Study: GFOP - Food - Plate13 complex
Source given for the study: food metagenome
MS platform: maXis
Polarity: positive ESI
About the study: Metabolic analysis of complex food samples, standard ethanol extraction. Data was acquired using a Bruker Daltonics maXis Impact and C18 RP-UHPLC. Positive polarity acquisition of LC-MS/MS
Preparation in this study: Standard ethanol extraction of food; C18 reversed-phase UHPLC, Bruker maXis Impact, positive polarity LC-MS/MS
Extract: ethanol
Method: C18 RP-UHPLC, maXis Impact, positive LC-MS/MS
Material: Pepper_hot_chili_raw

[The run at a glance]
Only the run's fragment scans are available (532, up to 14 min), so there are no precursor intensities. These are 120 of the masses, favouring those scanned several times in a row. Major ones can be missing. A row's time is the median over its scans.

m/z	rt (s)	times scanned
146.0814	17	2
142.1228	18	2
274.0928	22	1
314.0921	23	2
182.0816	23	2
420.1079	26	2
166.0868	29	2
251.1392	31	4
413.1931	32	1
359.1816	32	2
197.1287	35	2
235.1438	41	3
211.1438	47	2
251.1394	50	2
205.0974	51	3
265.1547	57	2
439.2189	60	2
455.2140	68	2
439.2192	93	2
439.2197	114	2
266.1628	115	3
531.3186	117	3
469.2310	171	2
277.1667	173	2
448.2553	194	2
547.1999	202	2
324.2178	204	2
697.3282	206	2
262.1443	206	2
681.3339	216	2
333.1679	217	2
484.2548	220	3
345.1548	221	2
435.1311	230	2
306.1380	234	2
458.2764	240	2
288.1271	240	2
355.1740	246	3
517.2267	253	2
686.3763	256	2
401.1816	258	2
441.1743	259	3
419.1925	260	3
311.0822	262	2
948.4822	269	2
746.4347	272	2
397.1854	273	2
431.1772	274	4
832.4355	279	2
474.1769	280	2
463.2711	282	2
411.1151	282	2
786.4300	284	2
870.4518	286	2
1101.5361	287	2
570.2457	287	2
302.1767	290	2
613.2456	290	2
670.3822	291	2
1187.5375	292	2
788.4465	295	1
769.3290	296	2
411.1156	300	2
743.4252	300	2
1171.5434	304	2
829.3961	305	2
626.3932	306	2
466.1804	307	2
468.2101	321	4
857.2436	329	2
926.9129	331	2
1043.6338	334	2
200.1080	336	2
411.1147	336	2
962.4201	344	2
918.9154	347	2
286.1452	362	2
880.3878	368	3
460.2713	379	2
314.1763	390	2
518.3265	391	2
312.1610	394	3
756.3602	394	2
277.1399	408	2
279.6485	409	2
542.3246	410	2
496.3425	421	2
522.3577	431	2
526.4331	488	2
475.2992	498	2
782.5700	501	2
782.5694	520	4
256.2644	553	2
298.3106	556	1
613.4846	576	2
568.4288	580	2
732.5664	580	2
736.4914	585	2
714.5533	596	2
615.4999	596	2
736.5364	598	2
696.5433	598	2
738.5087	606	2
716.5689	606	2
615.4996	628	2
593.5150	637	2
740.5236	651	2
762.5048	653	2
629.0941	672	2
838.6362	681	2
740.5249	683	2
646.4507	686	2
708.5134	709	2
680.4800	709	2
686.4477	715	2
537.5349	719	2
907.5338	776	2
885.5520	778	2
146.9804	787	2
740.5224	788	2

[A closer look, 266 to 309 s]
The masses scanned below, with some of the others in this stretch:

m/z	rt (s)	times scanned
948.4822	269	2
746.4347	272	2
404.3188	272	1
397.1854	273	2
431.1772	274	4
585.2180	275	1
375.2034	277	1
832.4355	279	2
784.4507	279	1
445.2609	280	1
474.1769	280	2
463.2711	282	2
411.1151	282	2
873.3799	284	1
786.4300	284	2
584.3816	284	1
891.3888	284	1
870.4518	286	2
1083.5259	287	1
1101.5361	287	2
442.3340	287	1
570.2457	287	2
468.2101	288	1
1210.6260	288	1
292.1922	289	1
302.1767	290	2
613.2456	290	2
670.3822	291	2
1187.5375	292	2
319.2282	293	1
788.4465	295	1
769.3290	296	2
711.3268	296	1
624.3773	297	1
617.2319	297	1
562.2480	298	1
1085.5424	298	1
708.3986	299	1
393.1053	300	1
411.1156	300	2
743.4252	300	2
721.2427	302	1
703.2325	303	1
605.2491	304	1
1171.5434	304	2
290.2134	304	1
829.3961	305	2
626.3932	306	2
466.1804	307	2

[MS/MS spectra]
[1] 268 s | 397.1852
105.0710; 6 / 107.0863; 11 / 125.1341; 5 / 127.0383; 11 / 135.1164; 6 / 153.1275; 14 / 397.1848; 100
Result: Best ion formula, uncertain: C18H30NaO8+. This scan alone may not settle the call.
Peak formulas, by exact mass: 397.1848: C18H30NaO8+ (precursor); 153.1275: C10H17O+; 135.1164: C10H15+; 125.1341: C9H17+; 107.0863: C8H11+; 105.0710: C8H9+

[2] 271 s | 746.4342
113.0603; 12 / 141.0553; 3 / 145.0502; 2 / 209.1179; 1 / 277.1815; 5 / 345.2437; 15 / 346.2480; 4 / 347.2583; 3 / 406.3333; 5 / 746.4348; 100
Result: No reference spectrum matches. No formula scored well.

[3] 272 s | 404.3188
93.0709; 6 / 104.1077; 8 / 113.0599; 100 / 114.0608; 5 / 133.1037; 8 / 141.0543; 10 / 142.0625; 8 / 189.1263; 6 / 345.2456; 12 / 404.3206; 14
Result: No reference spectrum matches. Ranked ion formulas (unconfirmed): C25H42NO3+ 0.64; C22H46NO3S+ 0.12. If right, neutral C25H41NO3, [M+H]+. If C25H42NO3+: fragments: 345.2456 C22H33O3+, 141.0543 C7H9O3+, 113.0599 C6H9O2+, 104.1077 C5H14NO+, 93.0709 C7H9+. Mass differences fit C3H9N to 345.2456.

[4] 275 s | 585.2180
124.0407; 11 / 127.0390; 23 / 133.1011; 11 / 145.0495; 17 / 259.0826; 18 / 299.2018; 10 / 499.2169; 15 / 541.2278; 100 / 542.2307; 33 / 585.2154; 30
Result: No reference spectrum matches. No formula scored well. Mass differences fit CO2 to 541.2278, C3H2O3 to 499.2169. Low-mass fragments fit 124.0407 C6H6NO2+.

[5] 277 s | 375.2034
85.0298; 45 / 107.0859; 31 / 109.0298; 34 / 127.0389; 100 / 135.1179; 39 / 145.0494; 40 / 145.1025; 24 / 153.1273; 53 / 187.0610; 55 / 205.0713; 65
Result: Likely formula C18H30O8 ([M+H]+, ion C18H31O8+).
Peak formulas, by exact mass: 205.0713: C8H13O6+ (loss of C10H18O2); 187.0610: C8H11O5+ (loss of C10H20O3); 153.1273: C10H17O+; 145.1025: C11H13+; 145.0494: C6H9O4+; 135.1179: C10H15+; 127.0389: C6H7O3+; 109.0298: C6H5O2+; 107.0859: C8H11+; 85.0298: C4H5O2+

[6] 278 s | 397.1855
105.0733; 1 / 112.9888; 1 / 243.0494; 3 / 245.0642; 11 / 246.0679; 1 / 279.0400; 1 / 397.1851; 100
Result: Elutes with scan 5, and the two masses fit one molecule, C18H30O8, as [M+H]+ there and [M+Na]+ here. That would make the ion C18H30NaO8+.
Peak formulas, by exact mass: 397.1851: C18H30NaO8+ (precursor); 245.0642: C8H14NaO7+ (loss of C10H16O)

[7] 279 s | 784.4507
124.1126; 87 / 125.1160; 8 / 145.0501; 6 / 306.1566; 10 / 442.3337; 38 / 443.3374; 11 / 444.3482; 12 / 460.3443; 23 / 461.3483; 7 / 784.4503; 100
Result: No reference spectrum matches. No formula scored well. Mass differences fit C12H20O10 to 460.3443. Low-mass fragments fit 124.1126 C8H14N+.

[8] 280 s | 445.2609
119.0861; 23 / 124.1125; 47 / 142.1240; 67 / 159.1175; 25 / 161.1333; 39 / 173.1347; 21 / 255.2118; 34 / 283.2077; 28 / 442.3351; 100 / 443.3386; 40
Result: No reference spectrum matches. No formula scored well. Mass differences fit C6H10O5 to 283.2077. Low-mass fragments fit 161.1333 C12H17+, 159.1175 C12H15+, 142.1240 C8H16NO+, 124.1125 C8H14N+, 119.0861 C9H11+.

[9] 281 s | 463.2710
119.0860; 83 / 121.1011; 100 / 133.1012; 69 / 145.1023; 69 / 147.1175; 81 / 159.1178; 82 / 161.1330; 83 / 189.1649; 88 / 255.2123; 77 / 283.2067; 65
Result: Best ion formula, uncertain: C26H39O7+.
Peak formulas, by exact mass: 283.2067: C20H27O+ (loss of C6H12O6); 255.2123: C19H27+; 189.1649: C14H21+; 161.1330: C12H17+; 159.1178: C12H15+; 147.1175: C11H15+; 145.1023: C11H13+; 133.1012: C10H13+; 121.1011: C9H13+; 119.0860: C9H11+

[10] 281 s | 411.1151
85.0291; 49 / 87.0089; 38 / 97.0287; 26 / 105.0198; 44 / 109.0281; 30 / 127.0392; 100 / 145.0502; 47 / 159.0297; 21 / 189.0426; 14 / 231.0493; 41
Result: Best ion formula, uncertain: C15H23O13+.
Peak formulas, by exact mass: 231.0493: C9H11O7+ (loss of C6H12O6); 159.0297: C6H7O5+; 145.0502: C6H9O4+; 127.0392: C6H7O3+; 109.0281: C6H5O2+; 105.0198: C3H5O4+; 97.0287: C5H5O2+; 87.0089: C3H3O3+; 85.0291: C4H5O2+
Structure candidates for C15H24O14 [M+H-H2O]+, most likely first: 0.11 O=C(O)CC(=O)OCC1OC(OC2C(CO)OC(O)C(O)C2O)C(O)C(O)C1O (in silico); 0.06 O=C(O)CC(=O)OCC1OC(OCC2OC(O)C(O)C(O)C2O)C(O)C(O)C1O (in silico); 0.83 none of these

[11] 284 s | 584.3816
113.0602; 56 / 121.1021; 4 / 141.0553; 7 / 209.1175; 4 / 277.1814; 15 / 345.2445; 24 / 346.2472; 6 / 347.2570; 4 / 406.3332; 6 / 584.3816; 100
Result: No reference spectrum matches. No formula scored well. Low-mass fragments fit 121.1021 C9H13+.

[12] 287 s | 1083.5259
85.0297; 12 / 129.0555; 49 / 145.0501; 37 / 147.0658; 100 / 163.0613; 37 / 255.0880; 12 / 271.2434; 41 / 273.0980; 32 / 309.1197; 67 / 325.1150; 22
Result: Level 3: related to the [M+H-H2O]+ ion of Capsianoside ii, C=CC(C)(CCC=C(C)CCC=C(C)CCC=C(C)COC1OC(C)C(O)C(OC2OC(COC3OC(C)C(O)C(O)C3O)C(O)C(O)C2O)C1O)OC1OC(CO)C(O)C(O)C1OC1OC(CO)C(O)C(O)C1O, with +O (+15.9949 Da). Ion formula C50H83O25+. The formula is firmer than the structure.
Peak formulas, by exact mass: 325.1150: C12H21O10+; 309.1197: C12H21O9+; 273.0980: C12H17O7+; 271.2434: C20H31+; 255.0880: C12H15O6+; 163.0613: C6H11O5+; 147.0658: C6H11O4+; 145.0501: C6H9O4+; 129.0555: C6H9O3+; 85.0297: C4H5O2+

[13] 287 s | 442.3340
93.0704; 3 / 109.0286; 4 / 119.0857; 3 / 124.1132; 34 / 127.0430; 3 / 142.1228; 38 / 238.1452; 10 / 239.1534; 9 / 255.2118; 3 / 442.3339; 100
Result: Best ion formula, uncertain: C28H44NO3+.
Peak formulas, by exact mass: 442.3339: C28H44NO3+ (precursor); 255.2118: C19H27+ (loss of C9H17NO3); 239.1534: C13H21NO3+•; 238.1452: C13H20NO3+; 142.1228: C8H16NO+; 124.1132: C8H14N+; 119.0857: C9H11+; 109.0286: C6H5O2+; 93.0704: C7H9+

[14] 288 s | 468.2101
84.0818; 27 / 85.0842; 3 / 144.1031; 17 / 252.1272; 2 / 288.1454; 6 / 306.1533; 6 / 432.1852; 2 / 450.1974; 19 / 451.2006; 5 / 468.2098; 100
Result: Best ion formula, uncertain: C19H34NO12+.
Peak formulas, by exact mass: 468.2098: C19H34NO12+ (precursor); 450.1974: C19H32NO11+ (loss of H2O); 432.1852: C19H30NO10+ (loss of 2 H2O); 288.1454: C13H22NO6+ (loss of C6H12O6); 144.1031: C7H14NO2+; 84.0818: C5H10N+

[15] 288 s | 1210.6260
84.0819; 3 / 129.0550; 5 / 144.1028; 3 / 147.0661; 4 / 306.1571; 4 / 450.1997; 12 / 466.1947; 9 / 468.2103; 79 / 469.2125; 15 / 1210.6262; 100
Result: Best ion formula, uncertain: C57H96NO26+.
Peak formulas, by exact mass: 1210.6262: C57H96NO26+ (precursor); 468.2103: C19H34NO12+; 466.1947: C19H32NO12+; 450.1997: C19H32NO11+; 306.1571: C13H24NO7+; 147.0661: C6H11O4+; 144.1028: C7H14NO2+; 129.0550: C6H9O3+; 84.0819: C5H10N+

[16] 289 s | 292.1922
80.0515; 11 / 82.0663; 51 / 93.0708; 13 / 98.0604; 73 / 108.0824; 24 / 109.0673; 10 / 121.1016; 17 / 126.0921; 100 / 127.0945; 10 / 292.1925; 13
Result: Likely formula C17H25NO3 ([M+H]+, ion C17H26NO3+).
Peak formulas, by exact mass: 292.1925: C17H26NO3+ (precursor); 126.0921: C7H12NO+ (loss of C10H14O2); 121.1016: C9H13+ (loss of C8H13NO3); 108.0824: C7H10N+ (loss of C10H16O3); 98.0604: C5H8NO+ (loss of C12H18O2); 93.0708: C7H9+ (loss of C10H17NO3); 82.0663: C5H8N+

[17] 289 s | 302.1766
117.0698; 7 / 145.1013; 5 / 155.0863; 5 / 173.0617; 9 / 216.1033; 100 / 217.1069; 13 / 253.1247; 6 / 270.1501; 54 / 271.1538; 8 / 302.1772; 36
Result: C18H23NO3, seen as [M+H]+. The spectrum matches Spirotetramat BYI08330-enol, COC1CCC2(CC1)NC(=O)C(c1cc(C)ccc1C)=C2O (MSI level 2).
Peak formulas, by exact mass: 302.1772: C18H24NO3+ (precursor); 270.1501: C17H20NO2+ (loss of CH4O); 253.1247: C17H17O2+; 216.1033: C13H14NO2+ (loss of C5H10O); 173.0617: C11H9O2+ (loss of C7H15NO); 155.0863: C12H11+ (loss of C6H13NO3); 117.0698: C9H9+ (loss of C9H15NO3)

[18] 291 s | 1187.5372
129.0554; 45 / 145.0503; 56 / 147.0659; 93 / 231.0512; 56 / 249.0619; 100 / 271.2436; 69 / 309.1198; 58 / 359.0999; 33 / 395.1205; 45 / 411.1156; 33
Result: Best ion formula, uncertain: C55H88KO25+. This ion alone may not settle the call.
Peak formulas, by exact mass: 359.0999: C15H19O10+; 309.1198: C12H21O9+; 271.2436: C20H31+; 249.0619: C9H13O8+; 231.0512: C9H11O7+; 147.0659: C6H11O4+; 145.0503: C6H9O4+; 129.0554: C6H9O3+

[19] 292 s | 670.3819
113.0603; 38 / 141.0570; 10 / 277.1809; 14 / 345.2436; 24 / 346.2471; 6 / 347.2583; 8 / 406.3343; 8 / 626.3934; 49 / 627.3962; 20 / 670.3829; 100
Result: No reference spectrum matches. Ranked ion formulas (unconfirmed): C34H56NO12+ 0.22. Mass differences fit CO2 to 626.3934.

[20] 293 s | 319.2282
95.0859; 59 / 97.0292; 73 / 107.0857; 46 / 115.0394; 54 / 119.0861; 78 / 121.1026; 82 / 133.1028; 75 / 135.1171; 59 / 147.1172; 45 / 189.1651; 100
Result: Ion formula C20H31O3+; adduct and structure open.
Peak formulas, by exact mass: 189.1651: C14H21+ (loss of C6H10O3); 147.1172: C11H15+ (loss of C9H16O3); 135.1171: C10H15+ (loss of C10H16O3); 133.1028: C10H13+ (loss of C10H18O3); 121.1026: C9H13+ (loss of C11H18O3); 119.0861: C9H11+; 115.0394: C5H7O3+; 107.0857: C8H11+; 97.0292: C5H5O2+; 95.0859: C7H11+

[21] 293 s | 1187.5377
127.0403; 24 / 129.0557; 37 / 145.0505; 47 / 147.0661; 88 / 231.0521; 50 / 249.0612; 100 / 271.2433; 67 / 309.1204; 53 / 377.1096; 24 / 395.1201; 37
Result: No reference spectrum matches. No formula scored well. Low-mass fragments fit 129.0557 C6H9O3+, 127.0403 C6H7O3+.

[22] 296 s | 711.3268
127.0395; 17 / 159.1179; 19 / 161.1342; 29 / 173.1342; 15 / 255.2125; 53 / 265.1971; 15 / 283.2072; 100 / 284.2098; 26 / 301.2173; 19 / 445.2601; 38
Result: Best ion formula, uncertain: C35H51O15+.
Peak formulas, by exact mass: 445.2601: C26H37O6+; 301.2173: C20H29O2+; 283.2072: C20H27O+; 265.1971: C20H25+; 255.2125: C19H27+; 173.1342: C13H17+; 161.1342: C12H17+; 159.1179: C12H15+; 127.0395: C6H7O3+

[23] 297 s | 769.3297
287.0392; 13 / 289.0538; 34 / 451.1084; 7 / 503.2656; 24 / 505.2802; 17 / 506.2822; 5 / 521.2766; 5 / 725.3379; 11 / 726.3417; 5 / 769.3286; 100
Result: Likely formula C35H54O17 ([M+Na]+, ion C35H54NaO17+).
Peak formulas, by exact mass: 769.3286: C35H54NaO17+ (precursor); 725.3379: C34H54NaO15+ (loss of CO2); 289.0538: C9H14NaO9+

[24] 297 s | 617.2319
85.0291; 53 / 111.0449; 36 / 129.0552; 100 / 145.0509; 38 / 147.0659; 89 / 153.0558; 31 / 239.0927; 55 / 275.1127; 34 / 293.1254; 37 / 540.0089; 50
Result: Ion formula C24H41O18+; adduct and structure open.
Peak formulas, by exact mass: 293.1254: C12H21O8+; 275.1127: C12H19O7+; 239.0927: C12H15O5+; 153.0558: C8H9O3+; 147.0659: C6H11O4+; 145.0509: C6H9O4+; 129.0552: C6H9O3+; 111.0449: C6H7O2+; 85.0291: C4H5O2+

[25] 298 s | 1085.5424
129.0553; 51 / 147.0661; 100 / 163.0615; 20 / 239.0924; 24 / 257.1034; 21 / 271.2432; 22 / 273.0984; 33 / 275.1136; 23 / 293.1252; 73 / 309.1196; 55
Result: C50H84O25, seen as [M+H]+. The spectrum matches Capsianoside ii, C=CC(C)(CCC=C(C)CCC=C(C)CCC=C(C)COC1OC(C)C(O)C(OC2OC(COC3OC(C)C(O)C(O)C3O)C(O)C(O)C2O)C1O)OC1OC(CO)C(O)C(O)C1OC1OC(CO)C(O)C(O)C1O (MSI level 2). Stereochemistry is not determined.
Peak formulas, by exact mass: 309.1196: C12H21O9+; 293.1252: C12H21O8+; 275.1136: C12H19O7+; 273.0984: C12H17O7+; 271.2432: C20H31+; 257.1034: C12H17O6+; 239.0924: C12H15O5+; 163.0615: C6H11O5+; 147.0661: C6H11O4+; 129.0553: C6H9O3+

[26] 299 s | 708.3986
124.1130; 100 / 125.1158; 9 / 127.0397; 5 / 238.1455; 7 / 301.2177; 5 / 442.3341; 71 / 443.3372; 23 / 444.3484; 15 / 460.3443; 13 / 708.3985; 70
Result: Best ion formula, uncertain: C37H58NO12+.
Peak formulas, by exact mass: 708.3985: C37H58NO12+ (precursor); 460.3443: C28H46NO4+; 444.3484: C28H46NO3+; 442.3341: C28H44NO3+; 301.2177: C20H29O2+; 238.1455: C13H20NO3+; 127.0397: C6H7O3+; 124.1130: C8H14N+

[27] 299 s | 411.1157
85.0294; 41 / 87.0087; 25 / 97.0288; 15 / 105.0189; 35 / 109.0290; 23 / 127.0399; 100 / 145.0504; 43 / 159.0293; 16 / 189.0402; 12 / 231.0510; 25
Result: Best ion formula, uncertain: C15H23O13+.
Peak formulas, by exact mass: 231.0510: C9H11O7+ (loss of C6H12O6); 189.0402: C7H9O6+; 159.0293: C6H7O5+; 145.0504: C6H9O4+; 127.0399: C6H7O3+; 109.0290: C6H5O2+; 105.0189: C3H5O4+; 97.0288: C5H5O2+; 87.0087: C3H3O3+; 85.0294: C4H5O2+

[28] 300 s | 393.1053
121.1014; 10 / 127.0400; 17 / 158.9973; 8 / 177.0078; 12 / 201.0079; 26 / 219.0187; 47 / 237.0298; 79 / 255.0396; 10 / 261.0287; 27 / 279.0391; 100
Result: Best ion formula, uncertain: C15H21O12+. This ion alone may not settle the call. Much of the strong signal is not assigned to this ion.

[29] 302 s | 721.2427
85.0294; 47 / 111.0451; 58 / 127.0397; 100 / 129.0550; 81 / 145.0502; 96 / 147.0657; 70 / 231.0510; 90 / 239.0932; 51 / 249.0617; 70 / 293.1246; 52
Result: Likely formula C27H44O22 ([M+H]+, ion C27H45O22+).
Peak formulas, by exact mass: 293.1246: C12H21O8+; 249.0617: C9H13O8+; 239.0932: C12H15O5+; 231.0510: C9H11O7+; 147.0657: C6H11O4+; 145.0502: C6H9O4+; 129.0550: C6H9O3+; 127.0397: C6H7O3+; 111.0451: C6H7O2+; 85.0294: C4H5O2+

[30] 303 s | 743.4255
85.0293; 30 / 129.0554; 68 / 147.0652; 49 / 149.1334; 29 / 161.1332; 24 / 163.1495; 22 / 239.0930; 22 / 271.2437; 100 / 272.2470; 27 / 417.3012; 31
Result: Likely formula C38H62O14 ([M+H]+, ion C38H63O14+).
Peak formulas, by exact mass: 417.3012: C26H41O4+; 271.2437: C20H31+; 239.0930: C12H15O5+; 163.1495: C12H19+; 161.1332: C12H17+; 149.1334: C11H17+; 147.0652: C6H11O4+; 129.0554: C6H9O3+; 85.0293: C4H5O2+

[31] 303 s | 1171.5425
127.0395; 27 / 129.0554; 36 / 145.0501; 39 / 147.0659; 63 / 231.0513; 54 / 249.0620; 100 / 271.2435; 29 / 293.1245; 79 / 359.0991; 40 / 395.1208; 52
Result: Ion formula C53H87O28+; adduct and structure open.
Peak formulas, by exact mass: 395.1208: C15H23O12+; 359.0991: C15H19O10+; 293.1245: C12H21O8+; 271.2435: C20H31+; 249.0620: C9H13O8+; 231.0513: C9H11O7+; 147.0659: C6H11O4+; 145.0501: C6H9O4+; 129.0554: C6H9O3+; 127.0395: C6H7O3+

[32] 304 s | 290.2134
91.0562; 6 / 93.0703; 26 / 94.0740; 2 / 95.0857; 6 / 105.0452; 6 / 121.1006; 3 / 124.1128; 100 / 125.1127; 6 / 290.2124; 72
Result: Likely formula C18H27NO2 ([M+H]+, ion C18H28NO2+).
Peak formulas, by exact mass: 290.2124: C18H28NO2+ (precursor); 124.1128: C8H14N+ (loss of C10H14O2); 95.0857: C7H11+ (loss of C11H17NO2); 93.0703: C7H9+ (loss of C11H19NO2)

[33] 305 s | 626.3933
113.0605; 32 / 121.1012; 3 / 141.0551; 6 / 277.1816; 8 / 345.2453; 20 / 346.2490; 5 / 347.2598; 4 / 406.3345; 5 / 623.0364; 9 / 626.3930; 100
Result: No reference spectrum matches. No formula scored well. Low-mass fragments fit 121.1012 C9H13+.

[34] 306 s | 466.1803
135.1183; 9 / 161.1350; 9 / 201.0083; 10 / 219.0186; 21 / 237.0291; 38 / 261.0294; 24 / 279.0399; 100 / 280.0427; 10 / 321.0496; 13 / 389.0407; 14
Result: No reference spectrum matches. No formula scored well. Low-mass fragments fit 135.1183 C10H15+.

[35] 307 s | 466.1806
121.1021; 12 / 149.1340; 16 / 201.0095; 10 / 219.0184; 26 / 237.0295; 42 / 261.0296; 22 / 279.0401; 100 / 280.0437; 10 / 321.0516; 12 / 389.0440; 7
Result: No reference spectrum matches. No formula scored well. Low-mass fragments fit 149.1340 C11H17+, 121.1021 C9H13+.

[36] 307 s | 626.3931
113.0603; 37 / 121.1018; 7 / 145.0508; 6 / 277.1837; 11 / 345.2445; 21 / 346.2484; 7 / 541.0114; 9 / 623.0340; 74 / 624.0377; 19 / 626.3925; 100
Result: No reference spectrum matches. No formula scored well. Low-mass fragments fit 121.1018 C9H13+.

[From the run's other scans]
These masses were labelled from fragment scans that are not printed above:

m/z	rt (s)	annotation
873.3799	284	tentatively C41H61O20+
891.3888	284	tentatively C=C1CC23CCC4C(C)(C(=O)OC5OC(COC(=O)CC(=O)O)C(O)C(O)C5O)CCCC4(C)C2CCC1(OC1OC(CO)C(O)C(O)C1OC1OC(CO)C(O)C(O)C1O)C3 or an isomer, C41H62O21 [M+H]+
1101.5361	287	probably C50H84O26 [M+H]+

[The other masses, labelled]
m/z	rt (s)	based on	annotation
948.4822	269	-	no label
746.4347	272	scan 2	no label
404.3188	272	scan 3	no label
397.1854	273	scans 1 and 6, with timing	probably [M+Na]+ of the molecule that gives 375.2034 (C18H30O8)
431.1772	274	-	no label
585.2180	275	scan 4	no label
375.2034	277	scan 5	probably C18H30O8 [M+H]+
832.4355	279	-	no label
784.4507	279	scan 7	no label
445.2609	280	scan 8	no label
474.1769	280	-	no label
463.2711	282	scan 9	tentatively C26H39O7+
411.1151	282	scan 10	tentatively C15H23O13+
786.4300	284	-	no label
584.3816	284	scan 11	no label
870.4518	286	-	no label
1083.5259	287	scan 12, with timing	probably [M+H-H2O]+ of the molecule that gives 1101.5361 (C50H84O26)
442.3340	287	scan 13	tentatively C28H44NO3+
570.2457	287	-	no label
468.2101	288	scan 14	tentatively C19H34NO12+
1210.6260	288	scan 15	tentatively C57H96NO26+
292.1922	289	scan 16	probably C17H25NO3 [M+H]+
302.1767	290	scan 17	putatively Spirotetramat BYI08330-enol, C18H23NO3 [M+H]+
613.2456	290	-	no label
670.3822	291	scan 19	no label
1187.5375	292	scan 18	tentatively C55H88KO25+
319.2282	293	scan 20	C20H31O3+
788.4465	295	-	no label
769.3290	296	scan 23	probably C35H54O17 [M+Na]+
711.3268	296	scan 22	tentatively C35H51O15+
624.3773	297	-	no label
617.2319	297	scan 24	C24H41O18+
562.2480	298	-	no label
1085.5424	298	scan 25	putatively Capsianoside ii or an isomer, C50H84O25 [M+H]+
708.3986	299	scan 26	tentatively C37H58NO12+
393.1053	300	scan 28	tentatively C15H21O12+ (the spectrum may be mixed)
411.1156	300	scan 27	tentatively C15H23O13+
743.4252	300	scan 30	probably C38H62O14 [M+H]+
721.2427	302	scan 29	probably C27H44O22 [M+H]+
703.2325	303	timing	probably [M+H-H2O]+ of the molecule that gives 721.2427 (C27H44O22)
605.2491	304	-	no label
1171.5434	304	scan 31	C53H87O28+
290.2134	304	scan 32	probably C18H27NO2 [M+H]+
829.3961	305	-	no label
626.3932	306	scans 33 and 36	no label
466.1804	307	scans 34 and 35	no label

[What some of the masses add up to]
- At 277 s, 2 masses probably come from one molecule, C18H30O8: 375.2034 [M+H]+ and 397.1854 [M+Na]+.
- At 287 s, 2 masses probably come from one molecule, C50H84O26: 1101.5361 [M+H]+ and 1083.5259 [M+H-H2O]+.
- At 302 s, 2 masses probably come from one molecule, C27H44O22: 721.2427 [M+H]+ and 703.2325 [M+H-H2O]+.